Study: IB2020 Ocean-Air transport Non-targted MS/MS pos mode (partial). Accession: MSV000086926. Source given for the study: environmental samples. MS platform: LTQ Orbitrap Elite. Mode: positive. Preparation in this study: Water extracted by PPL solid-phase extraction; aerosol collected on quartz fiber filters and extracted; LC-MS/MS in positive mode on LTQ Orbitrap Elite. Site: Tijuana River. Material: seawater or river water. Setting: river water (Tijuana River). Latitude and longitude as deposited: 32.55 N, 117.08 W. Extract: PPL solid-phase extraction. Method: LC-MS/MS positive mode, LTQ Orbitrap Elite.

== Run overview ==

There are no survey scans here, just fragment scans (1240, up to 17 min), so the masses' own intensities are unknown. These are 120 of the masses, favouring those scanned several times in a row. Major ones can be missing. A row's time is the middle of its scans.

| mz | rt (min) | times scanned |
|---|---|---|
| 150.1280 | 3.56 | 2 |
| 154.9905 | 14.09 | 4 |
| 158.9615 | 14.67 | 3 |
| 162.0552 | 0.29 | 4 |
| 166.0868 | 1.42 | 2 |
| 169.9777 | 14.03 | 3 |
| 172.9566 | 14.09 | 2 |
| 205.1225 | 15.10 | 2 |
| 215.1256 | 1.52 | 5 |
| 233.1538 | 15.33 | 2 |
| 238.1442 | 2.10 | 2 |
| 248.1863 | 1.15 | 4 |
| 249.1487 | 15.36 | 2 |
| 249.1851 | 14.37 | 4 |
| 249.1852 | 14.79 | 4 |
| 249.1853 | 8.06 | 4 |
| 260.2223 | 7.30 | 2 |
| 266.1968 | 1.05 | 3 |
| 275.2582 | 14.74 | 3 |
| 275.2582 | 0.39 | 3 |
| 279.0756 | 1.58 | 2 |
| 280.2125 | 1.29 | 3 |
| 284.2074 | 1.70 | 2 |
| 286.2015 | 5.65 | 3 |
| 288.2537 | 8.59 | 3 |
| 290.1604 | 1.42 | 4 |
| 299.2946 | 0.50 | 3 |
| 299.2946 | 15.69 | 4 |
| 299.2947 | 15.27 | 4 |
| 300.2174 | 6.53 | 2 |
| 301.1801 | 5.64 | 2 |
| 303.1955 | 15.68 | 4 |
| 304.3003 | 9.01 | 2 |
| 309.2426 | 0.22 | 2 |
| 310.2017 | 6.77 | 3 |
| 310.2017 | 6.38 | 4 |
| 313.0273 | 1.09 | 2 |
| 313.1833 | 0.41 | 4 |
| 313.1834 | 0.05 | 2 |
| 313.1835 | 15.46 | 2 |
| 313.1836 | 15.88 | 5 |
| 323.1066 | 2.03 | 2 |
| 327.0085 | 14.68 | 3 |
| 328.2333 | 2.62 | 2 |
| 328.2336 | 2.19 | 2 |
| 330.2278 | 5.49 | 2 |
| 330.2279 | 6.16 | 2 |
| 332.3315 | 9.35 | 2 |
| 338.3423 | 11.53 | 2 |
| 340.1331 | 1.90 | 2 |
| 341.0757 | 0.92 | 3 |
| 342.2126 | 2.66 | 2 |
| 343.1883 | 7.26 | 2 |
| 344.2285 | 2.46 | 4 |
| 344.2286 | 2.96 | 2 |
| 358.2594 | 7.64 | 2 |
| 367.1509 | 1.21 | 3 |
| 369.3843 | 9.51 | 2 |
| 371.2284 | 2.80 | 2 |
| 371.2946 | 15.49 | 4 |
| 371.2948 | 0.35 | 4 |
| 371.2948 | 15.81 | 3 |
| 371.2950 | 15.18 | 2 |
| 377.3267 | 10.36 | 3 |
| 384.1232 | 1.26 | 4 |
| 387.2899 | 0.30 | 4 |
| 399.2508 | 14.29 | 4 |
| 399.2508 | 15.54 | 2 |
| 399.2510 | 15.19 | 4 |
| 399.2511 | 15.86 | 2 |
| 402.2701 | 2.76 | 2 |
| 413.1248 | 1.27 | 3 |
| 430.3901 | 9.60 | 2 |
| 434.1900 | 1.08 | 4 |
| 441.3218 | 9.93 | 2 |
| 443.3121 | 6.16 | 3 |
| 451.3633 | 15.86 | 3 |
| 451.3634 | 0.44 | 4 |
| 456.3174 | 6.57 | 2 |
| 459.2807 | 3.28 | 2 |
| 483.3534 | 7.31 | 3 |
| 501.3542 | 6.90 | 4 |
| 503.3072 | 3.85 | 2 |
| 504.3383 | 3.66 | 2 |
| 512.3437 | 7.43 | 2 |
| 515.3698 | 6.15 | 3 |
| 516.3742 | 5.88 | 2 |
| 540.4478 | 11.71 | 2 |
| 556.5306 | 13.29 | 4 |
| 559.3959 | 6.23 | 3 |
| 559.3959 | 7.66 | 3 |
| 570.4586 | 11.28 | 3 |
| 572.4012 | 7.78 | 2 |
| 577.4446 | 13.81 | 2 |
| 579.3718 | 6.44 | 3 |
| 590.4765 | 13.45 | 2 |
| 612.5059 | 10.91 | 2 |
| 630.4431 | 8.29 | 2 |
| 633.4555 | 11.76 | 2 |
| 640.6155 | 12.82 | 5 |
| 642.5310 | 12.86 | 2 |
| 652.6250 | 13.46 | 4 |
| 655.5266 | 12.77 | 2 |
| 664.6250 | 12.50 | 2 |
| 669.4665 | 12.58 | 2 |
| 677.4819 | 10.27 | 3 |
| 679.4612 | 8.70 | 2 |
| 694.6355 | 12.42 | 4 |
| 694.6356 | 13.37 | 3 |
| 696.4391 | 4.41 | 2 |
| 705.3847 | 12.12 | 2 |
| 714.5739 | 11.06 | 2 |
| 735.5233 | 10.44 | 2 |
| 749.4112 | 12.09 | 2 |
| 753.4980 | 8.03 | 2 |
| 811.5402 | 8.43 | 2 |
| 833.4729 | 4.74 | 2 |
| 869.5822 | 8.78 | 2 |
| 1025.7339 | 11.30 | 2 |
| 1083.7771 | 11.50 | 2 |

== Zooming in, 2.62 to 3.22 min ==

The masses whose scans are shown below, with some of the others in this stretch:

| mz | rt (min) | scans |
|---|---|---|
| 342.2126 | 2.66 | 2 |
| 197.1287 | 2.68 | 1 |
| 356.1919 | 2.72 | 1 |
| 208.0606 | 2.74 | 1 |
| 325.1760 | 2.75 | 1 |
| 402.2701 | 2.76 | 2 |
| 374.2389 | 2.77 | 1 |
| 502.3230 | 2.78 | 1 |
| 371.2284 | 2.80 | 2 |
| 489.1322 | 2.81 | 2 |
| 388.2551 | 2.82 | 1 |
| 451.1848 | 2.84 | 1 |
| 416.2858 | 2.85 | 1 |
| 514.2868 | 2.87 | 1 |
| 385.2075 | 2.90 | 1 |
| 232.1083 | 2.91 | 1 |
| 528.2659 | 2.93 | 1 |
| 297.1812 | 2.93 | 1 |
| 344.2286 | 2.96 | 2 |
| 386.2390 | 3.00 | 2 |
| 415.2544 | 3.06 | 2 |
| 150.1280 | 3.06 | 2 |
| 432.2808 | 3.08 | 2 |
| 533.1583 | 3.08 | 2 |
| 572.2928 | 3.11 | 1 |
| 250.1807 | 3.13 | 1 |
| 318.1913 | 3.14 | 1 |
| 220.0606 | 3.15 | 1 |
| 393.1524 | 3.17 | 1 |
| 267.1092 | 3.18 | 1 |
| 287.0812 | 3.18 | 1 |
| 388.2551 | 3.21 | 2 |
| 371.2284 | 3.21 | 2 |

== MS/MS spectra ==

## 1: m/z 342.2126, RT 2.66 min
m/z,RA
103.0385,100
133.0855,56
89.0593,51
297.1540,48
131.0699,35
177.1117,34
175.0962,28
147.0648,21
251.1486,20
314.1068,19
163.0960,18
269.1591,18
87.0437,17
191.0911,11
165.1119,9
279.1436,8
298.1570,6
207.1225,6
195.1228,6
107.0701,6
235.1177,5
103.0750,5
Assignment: [M+NH4]+ of C14H28O8; a weak lead is CCOC(=O)COCCOCCOCCOCCOCCO or something close to it. (p = 0.51).
Assigned peaks: 87.0437 C4H7O2+; 89.0593 C4H9O2+; 103.0385 C4H7O3+; 103.0750 C5H11O2+; 107.0701 C4H11O3+; 131.0699 C6H11O3+; 133.0855 C6H13O3+; 147.0648 C6H11O4+; 163.0960 C7H15O4+; 165.1119 C7H17O4+; 175.0962 C8H15O4+; 177.1117 C8H17O4+; 195.1228 C8H19O5+; 207.1225 C9H19O5+; 251.1486 C11H23O6+ (C3H9NO2 lost); 269.1591 C11H25O7+ (C3H7NO lost); 279.1436 C12H23O7+; 297.1540 C12H25O8+ (C2H7N lost)
Candidates for C14H28O8 [M+NH4]+, with the chance of each: CCOC(=O)COCCOCCOCCOCCOCCO, p=42%; something else, p=58%

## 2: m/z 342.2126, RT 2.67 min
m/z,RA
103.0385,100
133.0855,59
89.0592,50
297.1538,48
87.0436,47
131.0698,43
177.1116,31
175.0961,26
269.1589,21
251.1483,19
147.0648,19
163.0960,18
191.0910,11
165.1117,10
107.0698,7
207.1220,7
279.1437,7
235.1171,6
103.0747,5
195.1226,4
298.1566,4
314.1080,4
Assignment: [M+NH4]+ of C14H28O8; a weak lead is CCOC(=O)COCCOCCOCCOCCOCCO or something close to it. (p = 0.51).
Assigned peaks: 87.0436 C4H7O2+; 89.0592 C4H9O2+; 103.0385 C4H7O3+; 103.0747 C5H11O2+; 107.0698 C4H11O3+; 131.0698 C6H11O3+; 133.0855 C6H13O3+; 147.0648 C6H11O4+; 163.0960 C7H15O4+; 165.1117 C7H17O4+; 175.0961 C8H15O4+; 177.1116 C8H17O4+; 195.1226 C8H19O5+; 207.1220 C9H19O5+; 251.1483 C11H23O6+ (C3H9NO2 lost); 269.1589 C11H25O7+ (C3H7NO lost); 279.1437 C12H23O7+; 297.1538 C12H25O8+ (C2H7N lost)
Candidates for C14H28O8 [M+NH4]+, with the chance of each: CCOC(=O)COCCOCCOCCOCCOCCO, p=42%; something else, p=58%

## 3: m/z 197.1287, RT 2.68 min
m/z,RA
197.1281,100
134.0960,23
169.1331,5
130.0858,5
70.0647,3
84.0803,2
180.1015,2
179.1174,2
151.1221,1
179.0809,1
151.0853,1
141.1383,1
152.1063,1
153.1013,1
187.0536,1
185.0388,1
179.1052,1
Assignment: Composition C10H17N2O2+; not identified further. (p = 1.00). Class: Carboxylic acids and derivatives.
Assigned peaks: 70.0647 C4H8N+; 84.0803 C5H10N+; 130.0858 C6H12NO2+ (C4H5N lost); 134.0960 C9H12N+ (CH5NO2 lost); 151.0853 C8H11N2O+ (C2H6O lost); 151.1221 C9H15N2+ (CH2O2 lost); 169.1331 C9H17N2O+ (CO lost); 179.1174 C10H15N2O+ (H2O lost); 180.1015 C10H14NO2+ (NH3 lost); 197.1281 C10H17N2O2+ (precursor)

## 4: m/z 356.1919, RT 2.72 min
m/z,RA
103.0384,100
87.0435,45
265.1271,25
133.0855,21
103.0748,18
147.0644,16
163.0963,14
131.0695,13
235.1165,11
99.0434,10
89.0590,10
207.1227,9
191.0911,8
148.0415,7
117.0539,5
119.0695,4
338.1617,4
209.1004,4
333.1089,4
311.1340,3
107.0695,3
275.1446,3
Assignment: Tentatively CCOC(=O)COCCOCCOCCOCCOCC(=O)O (C14H26O9, [M+NH4]+). (p = 0.67).
Assigned peaks: 87.0435 C4H7O2+; 89.0590 C4H9O2+; 99.0434 C5H7O2+; 103.0384 C4H7O3+; 103.0748 C5H11O2+; 117.0539 C5H9O3+; 119.0695 C5H11O3+; 131.0695 C6H11O3+; 133.0855 C6H13O3+; 147.0644 C6H11O4+; 163.0963 C7H15O4+; 191.0911 C8H15O5+; 207.1227 C9H19O5+; 209.1004 C8H17O6+; 235.1165 C10H19O6+; 265.1271 C11H21O7+ (C3H9NO2 lost)
Candidates for C14H26O9 [M+NH4]+, with the chance of each: CCOC(=O)COCCOCCOCCOCCOCC(=O)O, p=67%; something else, p=33%

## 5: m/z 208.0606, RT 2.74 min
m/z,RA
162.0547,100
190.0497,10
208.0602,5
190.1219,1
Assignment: Likely formula C10H9NO4 ([M+H]+, ion C10H10NO4+). (p = 0.73).
Assigned peaks: 162.0547 C9H8NO2+ (CH2O2 lost); 190.0497 C10H8NO3+ (H2O lost); 208.0602 C10H10NO4+ (precursor)
Candidates for C10H9NO4 [M+H]+, with the chance of each: 6,8-dihydroxy-3,4-dihydroisoquinoline-3-carboxylic acid, O=C(O)C1Cc2cc(O)cc(O)c2C=N1, p=14%; JS-1, O=C(O)C1Cc2cc(O)c(O)cc2C=N1, p=8%; 2-methyl-5,6-dioxo-1,3-dihydroindole-2-carboxylic acid, CC1(C(=O)O)CC2=CC(=O)C(=O)C=C2N1, p=3%; something else, p=75%

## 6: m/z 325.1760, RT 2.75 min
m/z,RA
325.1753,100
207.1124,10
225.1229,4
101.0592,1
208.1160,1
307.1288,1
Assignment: Tentative composition C16H25N2O5+. (p = 0.62).
Assigned peaks: 101.0592 C5H9O2+; 207.1124 C11H15N2O2+; 225.1229 C11H17N2O3+; 325.1753 C16H25N2O5+ (precursor)

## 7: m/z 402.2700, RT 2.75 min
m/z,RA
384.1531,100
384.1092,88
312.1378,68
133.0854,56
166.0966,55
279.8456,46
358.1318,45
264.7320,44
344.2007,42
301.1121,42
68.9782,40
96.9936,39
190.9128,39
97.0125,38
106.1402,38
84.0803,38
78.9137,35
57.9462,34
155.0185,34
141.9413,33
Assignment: Tentative composition C17H40NO9+. A better scan would help confirm this.

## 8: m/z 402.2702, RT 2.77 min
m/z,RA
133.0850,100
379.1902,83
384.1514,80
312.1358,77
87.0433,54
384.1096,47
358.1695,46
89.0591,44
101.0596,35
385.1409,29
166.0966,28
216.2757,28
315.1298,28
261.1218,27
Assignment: Tentative composition C17H40NO9+. A better scan would help confirm this.

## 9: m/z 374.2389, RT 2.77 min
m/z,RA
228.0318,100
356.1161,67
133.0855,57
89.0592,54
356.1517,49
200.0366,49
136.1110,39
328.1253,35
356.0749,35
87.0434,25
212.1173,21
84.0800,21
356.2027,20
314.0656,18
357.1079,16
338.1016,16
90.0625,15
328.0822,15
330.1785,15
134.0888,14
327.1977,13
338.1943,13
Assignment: Composition C15H36NO9+; not identified further. A better scan would help confirm this.

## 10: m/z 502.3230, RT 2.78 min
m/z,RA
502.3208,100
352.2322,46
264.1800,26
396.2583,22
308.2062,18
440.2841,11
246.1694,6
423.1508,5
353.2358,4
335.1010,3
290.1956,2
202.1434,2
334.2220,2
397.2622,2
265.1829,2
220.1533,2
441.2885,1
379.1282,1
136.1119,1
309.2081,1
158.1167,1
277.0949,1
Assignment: Likely formula C22H47NO11 ([M+H]+, ion C22H48NO11+). (p = 0.96). Class: Benzene and substituted derivatives.
Assigned peaks: 202.1434 C10H20NO3+; 246.1694 C12H24NO4+; 264.1800 C12H26NO5+; 308.2062 C14H30NO6+; 352.2322 C16H34NO7+; 396.2583 C18H38NO8+; 440.2841 C20H42NO9+ (C2H6O2 lost); 502.3208 C22H48NO11+ (precursor)
Candidates for C22H47NO11 [M+H]+, with the chance of each: OCCOCCOCCOCCN(CCOCCOCCO)CCOCCOCCOCCO (in silico), p=16%; OCCOCCOCCOCCOCCNCCOCCOCCOCCOCCOCCO, p=4%; something else, p=80%

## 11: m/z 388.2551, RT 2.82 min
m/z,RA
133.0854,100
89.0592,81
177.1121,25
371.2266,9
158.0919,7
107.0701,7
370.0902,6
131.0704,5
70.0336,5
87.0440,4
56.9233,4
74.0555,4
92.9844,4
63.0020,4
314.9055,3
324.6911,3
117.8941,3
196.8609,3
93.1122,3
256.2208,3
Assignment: [M+NH4]+ of C16H34O9, probably Octaethylene glycol, OCCOCCOCCOCCOCCOCCOCCOCCO. (p = 0.89). Class: Organooxygen compounds.
Assigned peaks: 87.0440 C4H7O2+; 89.0592 C4H9O2+; 107.0701 C4H11O3+; 131.0704 C6H11O3+; 133.0854 C6H13O3+; 177.1121 C8H17O4+; 371.2266 C16H35O9+ (NH3 lost)
Candidates for C16H34O9 [M+NH4]+, with the chance of each: Octaethylene glycol, OCCOCCOCCOCCOCCOCCOCCOCCO, p=89%; something else, p=11%

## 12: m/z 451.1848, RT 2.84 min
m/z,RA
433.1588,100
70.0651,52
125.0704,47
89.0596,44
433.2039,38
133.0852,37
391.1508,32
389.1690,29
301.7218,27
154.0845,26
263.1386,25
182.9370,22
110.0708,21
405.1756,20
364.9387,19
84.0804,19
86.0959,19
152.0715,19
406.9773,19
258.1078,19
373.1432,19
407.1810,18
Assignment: By mass alone: 133.0852 C6H13O3+, 125.0704 C6H9N2O+, 110.0708 C5H8N3+, 89.0596 C4H9O2+, 86.0959 C5H12N+, 84.0804 C5H10N+, 70.0651 C4H8N+. Often a marker: 133.0852 (polyethylene glycol unit), 110.0708 (histidine immonium), 89.0596 (polyethylene glycol unit); isomers are possible.

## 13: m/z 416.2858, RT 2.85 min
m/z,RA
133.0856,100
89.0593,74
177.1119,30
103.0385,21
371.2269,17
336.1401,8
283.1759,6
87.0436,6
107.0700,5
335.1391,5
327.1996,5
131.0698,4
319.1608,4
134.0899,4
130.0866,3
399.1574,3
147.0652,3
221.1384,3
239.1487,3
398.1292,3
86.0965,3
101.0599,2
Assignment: Likely formula C18H38O9 ([M+NH4]+, ion C18H42NO9+). (p = 0.81). Class: Organooxygen compounds.
Assigned peaks: 87.0436 C4H7O2+; 89.0593 C4H9O2+; 103.0385 C4H7O3+; 107.0700 C4H11O3+; 131.0698 C6H11O3+; 133.0856 C6H13O3+; 177.1119 C8H17O4+; 327.1996 C14H31O8+ (C4H11NO lost); 371.2269 C16H35O9+ (C2H7N lost)
Candidates for C18H38O9 [M+NH4]+, with the chance of each: 3,6,9,12,15,18,21,24-octaoxahexacosan-1-ol, CCOCCOCCOCCOCCOCCOCCOCCOCCO, p=41%; something else, p=59%

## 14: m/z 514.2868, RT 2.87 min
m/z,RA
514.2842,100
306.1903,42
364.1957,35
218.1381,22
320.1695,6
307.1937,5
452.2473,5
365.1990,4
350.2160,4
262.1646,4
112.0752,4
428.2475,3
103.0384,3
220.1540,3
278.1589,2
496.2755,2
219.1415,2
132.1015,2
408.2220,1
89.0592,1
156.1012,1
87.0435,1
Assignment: Level 4: C22H44NO12+.
Assigned peaks: 103.0384 C4H7O3+; 112.0752 C6H10NO+; 132.1015 C6H14NO2+; 218.1381 C10H20NO4+; 220.1540 C10H22NO4+; 262.1646 C12H24NO5+; 278.1589 C12H24NO6+; 306.1903 C14H28NO6+; 320.1695 C14H26NO7+; 350.2160 C16H32NO7+; 364.1957 C16H30NO8+; 428.2475 C18H38NO10+ (C4H6O2 lost); 452.2473 C20H38NO10+ (C2H6O2 lost); 496.2755 C22H42NO11+ (H2O lost); 514.2842 C22H44NO12+ (precursor)

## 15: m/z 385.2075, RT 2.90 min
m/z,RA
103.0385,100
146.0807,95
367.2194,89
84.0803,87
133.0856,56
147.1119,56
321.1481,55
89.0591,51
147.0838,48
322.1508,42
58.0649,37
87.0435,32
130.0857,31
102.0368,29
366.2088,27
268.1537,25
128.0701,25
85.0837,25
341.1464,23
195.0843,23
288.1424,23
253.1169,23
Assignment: By mass alone: 147.1119 C6H15N2O2+, 146.0807 C6H12NO3+, 133.0856 C6H13O3+, 130.0857 C6H12NO2+, 128.0701 C6H10NO2+, 103.0385 C4H7O3+, 89.0591 C4H9O2+, 87.0435 C4H7O2+, 84.0803 C5H10N+, 58.0649 C3H8N+. Often a marker: 133.0856 (polyethylene glycol unit), 89.0591 (polyethylene glycol unit), 84.0803 (lysine or pipecolate immonium); isomers are possible.

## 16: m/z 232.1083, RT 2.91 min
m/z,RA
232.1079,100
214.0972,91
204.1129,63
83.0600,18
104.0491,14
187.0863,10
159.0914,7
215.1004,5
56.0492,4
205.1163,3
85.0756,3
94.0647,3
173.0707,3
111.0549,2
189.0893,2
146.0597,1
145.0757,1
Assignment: Putatively 4-Formylaminoantipyrine (C12H13N3O2, [M+H]+): n1(C)c(C)c(NC=O)c(=O)n1-c1ccccc1.
Assigned peaks: 56.0492 C3H6N+; 83.0600 C4H7N2+; 85.0756 C4H9N2+; 94.0647 C6H8N+; 104.0491 C7H6N+; 111.0549 C5H7N2O+; 145.0757 C9H9N2+ (C3H5NO2 lost); 159.0914 C10H11N2+ (C2H3NO2 lost); 173.0707 C10H9N2O+ (C2H5NO lost); 187.0863 C11H11N2O+ (CH3NO lost); 204.1129 C11H14N3O+ (CO lost); 214.0972 C12H12N3O+ (H2O lost); 232.1079 C12H14N3O2+ (precursor)

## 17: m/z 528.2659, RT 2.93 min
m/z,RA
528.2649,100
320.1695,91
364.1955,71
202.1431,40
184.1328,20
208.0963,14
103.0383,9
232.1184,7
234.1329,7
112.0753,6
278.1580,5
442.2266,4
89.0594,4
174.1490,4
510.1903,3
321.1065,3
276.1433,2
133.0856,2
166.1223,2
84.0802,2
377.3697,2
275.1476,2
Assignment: Ranked ion formulas (unconfirmed): C22H42NO13+, score 0.81. Under C22H42NO13+: fragment formulas: 442.2266 C18H36NO11+, 364.1955 C16H30NO8+, 320.1695 C14H26NO7+, 278.1580 C12H24NO6+, 234.1329 C10H20NO5+, 208.0963 C11H14NO3+, 202.1431 C10H20NO3+, 184.1328 C10H18NO2+, 103.0383 C4H7O3+.

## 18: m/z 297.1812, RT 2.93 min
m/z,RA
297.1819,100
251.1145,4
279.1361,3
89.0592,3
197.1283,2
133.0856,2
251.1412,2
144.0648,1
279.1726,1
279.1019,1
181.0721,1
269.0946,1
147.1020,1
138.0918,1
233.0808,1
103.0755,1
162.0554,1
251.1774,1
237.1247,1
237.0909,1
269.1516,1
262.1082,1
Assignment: By mass alone: 144.0648 C6H10NO3+, 133.0856 C6H13O3+, 103.0755 C5H11O2+, 89.0592 C4H9O2+. Often a marker: 133.0856 (polyethylene glycol unit), 89.0592 (polyethylene glycol unit); isomers are possible.

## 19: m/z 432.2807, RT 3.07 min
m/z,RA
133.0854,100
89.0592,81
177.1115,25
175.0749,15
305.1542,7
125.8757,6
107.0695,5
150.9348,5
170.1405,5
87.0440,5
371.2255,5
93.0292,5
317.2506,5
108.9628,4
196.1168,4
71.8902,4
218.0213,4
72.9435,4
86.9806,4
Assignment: [M+NH4]+ of C18H38O10, probably Nonaethylene glycol, OCCOCCOCCOCCOCCOCCOCCOCCOCCO. (p = 0.84).
Assigned peaks: 87.0440 C4H7O2+; 89.0592 C4H9O2+; 107.0695 C4H11O3+; 133.0854 C6H13O3+; 175.0749 C11H11O2+; 177.1115 C8H17O4+; 196.1168 C7H18NO5+; 371.2255 C16H35O9+ (C2H7NO lost)
Candidates for C18H38O10 [M+NH4]+, with the chance of each: Nonaethylene glycol, OCCOCCOCCOCCOCCOCCOCCOCCOCCO, p=84%; something else, p=16%

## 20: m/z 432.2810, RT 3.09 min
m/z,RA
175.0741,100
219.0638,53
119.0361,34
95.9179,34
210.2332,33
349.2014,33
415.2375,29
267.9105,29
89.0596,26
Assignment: Composition C18H42NO10+; not identified further. (p = 0.98). Class: Organooxygen compounds. A better scan would help confirm this.
Assigned peaks: 89.0596 C4H9O2+; 175.0741 C11H11O2+

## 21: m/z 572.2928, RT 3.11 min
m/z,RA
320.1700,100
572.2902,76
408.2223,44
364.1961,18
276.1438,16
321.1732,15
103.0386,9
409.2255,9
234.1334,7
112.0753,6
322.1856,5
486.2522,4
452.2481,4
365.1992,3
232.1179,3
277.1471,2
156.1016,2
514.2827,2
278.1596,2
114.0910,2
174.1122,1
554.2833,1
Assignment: By mass alone: 112.0753 C6H10NO+, 103.0386 C4H7O3+.

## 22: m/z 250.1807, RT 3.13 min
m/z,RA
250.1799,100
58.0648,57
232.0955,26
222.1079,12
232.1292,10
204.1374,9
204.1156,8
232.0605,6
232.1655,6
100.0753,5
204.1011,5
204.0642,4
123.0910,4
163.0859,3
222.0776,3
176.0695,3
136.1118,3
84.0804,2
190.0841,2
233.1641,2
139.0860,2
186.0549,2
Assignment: Likely formula C15H23NO2 ([M+H]+, ion C15H24NO2+).

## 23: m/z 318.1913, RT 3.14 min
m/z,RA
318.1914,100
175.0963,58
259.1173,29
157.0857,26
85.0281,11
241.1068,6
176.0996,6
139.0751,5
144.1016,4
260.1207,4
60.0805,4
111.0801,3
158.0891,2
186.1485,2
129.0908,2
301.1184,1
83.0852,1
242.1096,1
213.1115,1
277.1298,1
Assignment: Composition C15H28NO6+; not identified further. (p = 1.00).
Assigned peaks: 60.0805 C3H10N+; 85.0281 C4H5O2+; 111.0801 C7H11O+; 139.0751 C8H11O2+; 144.1016 C7H14NO2+; 157.0857 C8H13O3+; 175.0963 C8H15O4+; 241.1068 C12H17O5+; 259.1173 C12H19O6+ (C3H9N lost); 318.1914 C15H28NO6+ (precursor)

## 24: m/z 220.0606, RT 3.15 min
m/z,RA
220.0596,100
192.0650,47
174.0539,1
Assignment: Tentatively 4-hydroxy-8-methoxyquinoline-2-carboxylic acid, COc1cccc2c(O)cc(C(=O)O)nc12 (C11H9NO4, [M+H]+). (p = 0.51). Class: Quinolines and derivatives. A better scan would help confirm this.
Assigned peaks: 192.0650 C10H10NO3+ (CO lost); 220.0596 C11H10NO4+ (precursor)
Candidates for C11H9NO4 [M+H]+, with the chance of each: 4-hydroxy-8-methoxyquinoline-2-carboxylic acid, COc1cccc2c(O)cc(C(=O)O)nc12, p=51%; something else, p=49%

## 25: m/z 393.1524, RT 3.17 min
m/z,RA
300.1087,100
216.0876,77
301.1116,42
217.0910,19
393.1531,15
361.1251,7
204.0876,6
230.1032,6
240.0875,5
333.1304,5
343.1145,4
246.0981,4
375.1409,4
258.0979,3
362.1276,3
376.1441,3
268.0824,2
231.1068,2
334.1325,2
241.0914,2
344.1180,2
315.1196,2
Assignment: Tentatively COC(=O)NC(C(=O)OC)C(O)Cc1c(C)nc2n(C)c3nc[nH]c3c(=O)n12 (C16H20N6O6, [M+H]+). (p = 0.66). Class: Carboxylic acids and derivatives.
Assigned peaks: 204.0876 C9H10N5O+; 216.0876 C10H10N5O+; 230.1032 C11H12N5O+; 240.0875 C12H10N5O+; 246.0981 C11H12N5O2+; 300.1087 C14H14N5O3+ (C2H7NO3 lost); 343.1145 C15H15N6O4+; 361.1251 C15H17N6O5+ (CH4O lost); 393.1531 C16H21N6O6+ (precursor)
Candidates for C16H20N6O6 [M+H]+, with the chance of each: COC(=O)NC(C(=O)OC)C(O)Cc1c(C)nc2n(C)c3nc[nH]c3c(=O)n12, p=66%; COC(=O)NC(CC(O)c1c(C)nc2n(C)c3nc[nH]c3c(=O)n12)C(=O)OC (in silico), p=3%; something else, p=31%

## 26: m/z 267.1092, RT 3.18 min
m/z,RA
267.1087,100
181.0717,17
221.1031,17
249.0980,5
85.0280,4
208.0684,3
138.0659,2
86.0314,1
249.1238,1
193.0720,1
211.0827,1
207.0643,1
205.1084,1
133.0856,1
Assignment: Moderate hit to 1-(3-carboxypropyl)-3,7-dimethylxanthine, Cn1cnc2c1c(=O)n(CCCC(=O)O)c(=O)n2C; C11H14N4O4 as [M+H]+. The formula is firmer than the structure.
Assigned peaks: 138.0659 C6H8N3O+; 181.0717 C7H9N4O2+ (C4H6O2 lost); 193.0720 C8H9N4O2+ (C3H6O2 lost); 205.1084 C10H13N4O+ (CH2O3 lost); 221.1031 C10H13N4O2+ (CH2O2 lost); 249.0980 C11H13N4O3+ (H2O lost); 267.1087 C11H15N4O4+ (precursor)

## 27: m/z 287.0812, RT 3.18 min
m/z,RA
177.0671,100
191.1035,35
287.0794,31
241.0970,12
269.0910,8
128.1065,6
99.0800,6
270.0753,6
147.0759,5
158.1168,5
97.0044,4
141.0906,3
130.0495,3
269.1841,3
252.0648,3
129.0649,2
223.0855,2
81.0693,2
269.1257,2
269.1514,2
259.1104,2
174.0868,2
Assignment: Tentative composition C9H21O6P2+. (p = 0.61).
Assigned peaks: 99.0800 C6H11O+; 177.0671 C7H14O3P+; 287.0794 C9H21O6P2+ (precursor)
Candidates for C9H20O6P2 [M+H]+, with the chance of each: CCC1(COP(C)(=O)OC)COP(C)(=O)OC1, p=24%; COP1(=O)OC(C)(P(=O)(OC)OC)CC1(C)C, p=13%; COP(=O)(OC)C1(P(=O)(OC)OC)CCCC1 (in silico), p=5%; something else, p=58%

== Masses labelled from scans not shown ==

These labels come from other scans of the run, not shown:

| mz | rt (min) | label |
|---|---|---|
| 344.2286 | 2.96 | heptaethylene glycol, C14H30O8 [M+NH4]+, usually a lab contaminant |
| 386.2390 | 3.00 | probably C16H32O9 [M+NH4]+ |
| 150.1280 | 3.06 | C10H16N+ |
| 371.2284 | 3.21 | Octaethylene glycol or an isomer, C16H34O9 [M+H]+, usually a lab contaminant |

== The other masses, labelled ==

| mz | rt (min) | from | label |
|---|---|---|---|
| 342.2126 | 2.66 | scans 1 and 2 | tentatively CCOC(=O)COCCOCCOCCOCCOCCO or an isomer, C14H28O8 [M+NH4]+, usually a lab contaminant |
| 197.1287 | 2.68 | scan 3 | C10H17N2O2+ |
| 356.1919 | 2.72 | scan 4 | tentatively CCOC(=O)COCCOCCOCCOCCOCC(=O)O, C14H26O9 [M+NH4]+, usually a lab contaminant |
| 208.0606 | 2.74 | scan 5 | probably C10H9NO4 [M+H]+ |
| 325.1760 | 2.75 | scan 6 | tentatively C16H25N2O5+ |
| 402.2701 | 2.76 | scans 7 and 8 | tentatively C17H40NO9+ |
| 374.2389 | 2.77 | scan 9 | probably C15H36NO9+ |
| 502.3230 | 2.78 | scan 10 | probably C22H47NO11 [M+H]+ |
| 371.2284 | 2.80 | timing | probably [M+H]+ of the molecule that gives 388.2551 (likely Octaethylene glycol), usually a lab contaminant |
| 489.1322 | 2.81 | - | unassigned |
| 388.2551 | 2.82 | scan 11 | likely Octaethylene glycol, C16H34O9 [M+NH4]+, usually a lab contaminant |
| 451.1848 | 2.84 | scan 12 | unassigned |
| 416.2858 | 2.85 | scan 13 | probably C18H38O9 [M+NH4]+, in a PEG-type series, so probably a contaminant |
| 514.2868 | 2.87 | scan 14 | C22H44NO12+ |
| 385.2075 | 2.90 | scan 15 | unassigned |
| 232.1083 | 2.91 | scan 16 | putatively 4-Formylaminoantipyrine, C12H13N3O2 [M+H]+ |
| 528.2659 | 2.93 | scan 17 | unassigned |
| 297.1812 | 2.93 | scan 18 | unassigned |
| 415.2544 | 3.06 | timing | probably [M+H]+ of the molecule that gives 432.2808 (likely Nonaethylene glycol), usually a lab contaminant |
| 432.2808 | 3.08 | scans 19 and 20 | likely Nonaethylene glycol, C18H38O10 [M+NH4]+, usually a lab contaminant |
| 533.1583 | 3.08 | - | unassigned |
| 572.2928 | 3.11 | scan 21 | unassigned |
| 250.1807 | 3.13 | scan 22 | probably C15H23NO2 [M+H]+ |
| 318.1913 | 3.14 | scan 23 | C15H28NO6+ |
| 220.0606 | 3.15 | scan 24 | tentatively 4-hydroxy-8-methoxyquinoline-2-carboxylic acid, C11H9NO4 [M+H]+ |
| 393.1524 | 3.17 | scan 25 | tentatively COC(=O)NC(C(=O)OC)C(O)Cc1c(C)nc2n(C)c3nc[nH]c3c(=O)n12, C16H20N6O6 [M+H]+ |
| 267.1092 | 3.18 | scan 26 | tentatively 1-(3-carboxypropyl)-3,7-dimethylxanthine or an isomer, C11H14N4O4 [M+H]+ |
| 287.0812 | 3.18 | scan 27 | tentatively C9H21O6P2+ |
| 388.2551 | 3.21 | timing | probably [M+NH4]+ of the molecule that gives 371.2284 (Octaethylene glycol or an isomer), usually a lab contaminant |

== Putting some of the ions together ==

- At 2.82 min, 2 masses probably come from one molecule, likely Octaethylene glycol (C16H34O9), usually a lab contaminant: 388.2551 [M+NH4]+ and 371.2284 [M+H]+.
- At 3.08 min, 2 masses probably come from one molecule, likely Nonaethylene glycol (C18H38O10), usually a lab contaminant: 432.2808 [M+NH4]+ and 415.2544 [M+H]+.
- At 3.21 min, 2 masses probably come from one molecule, Octaethylene glycol or an isomer (C16H34O9), usually a lab contaminant: 371.2284 [M+H]+ and 388.2551 [M+NH4]+.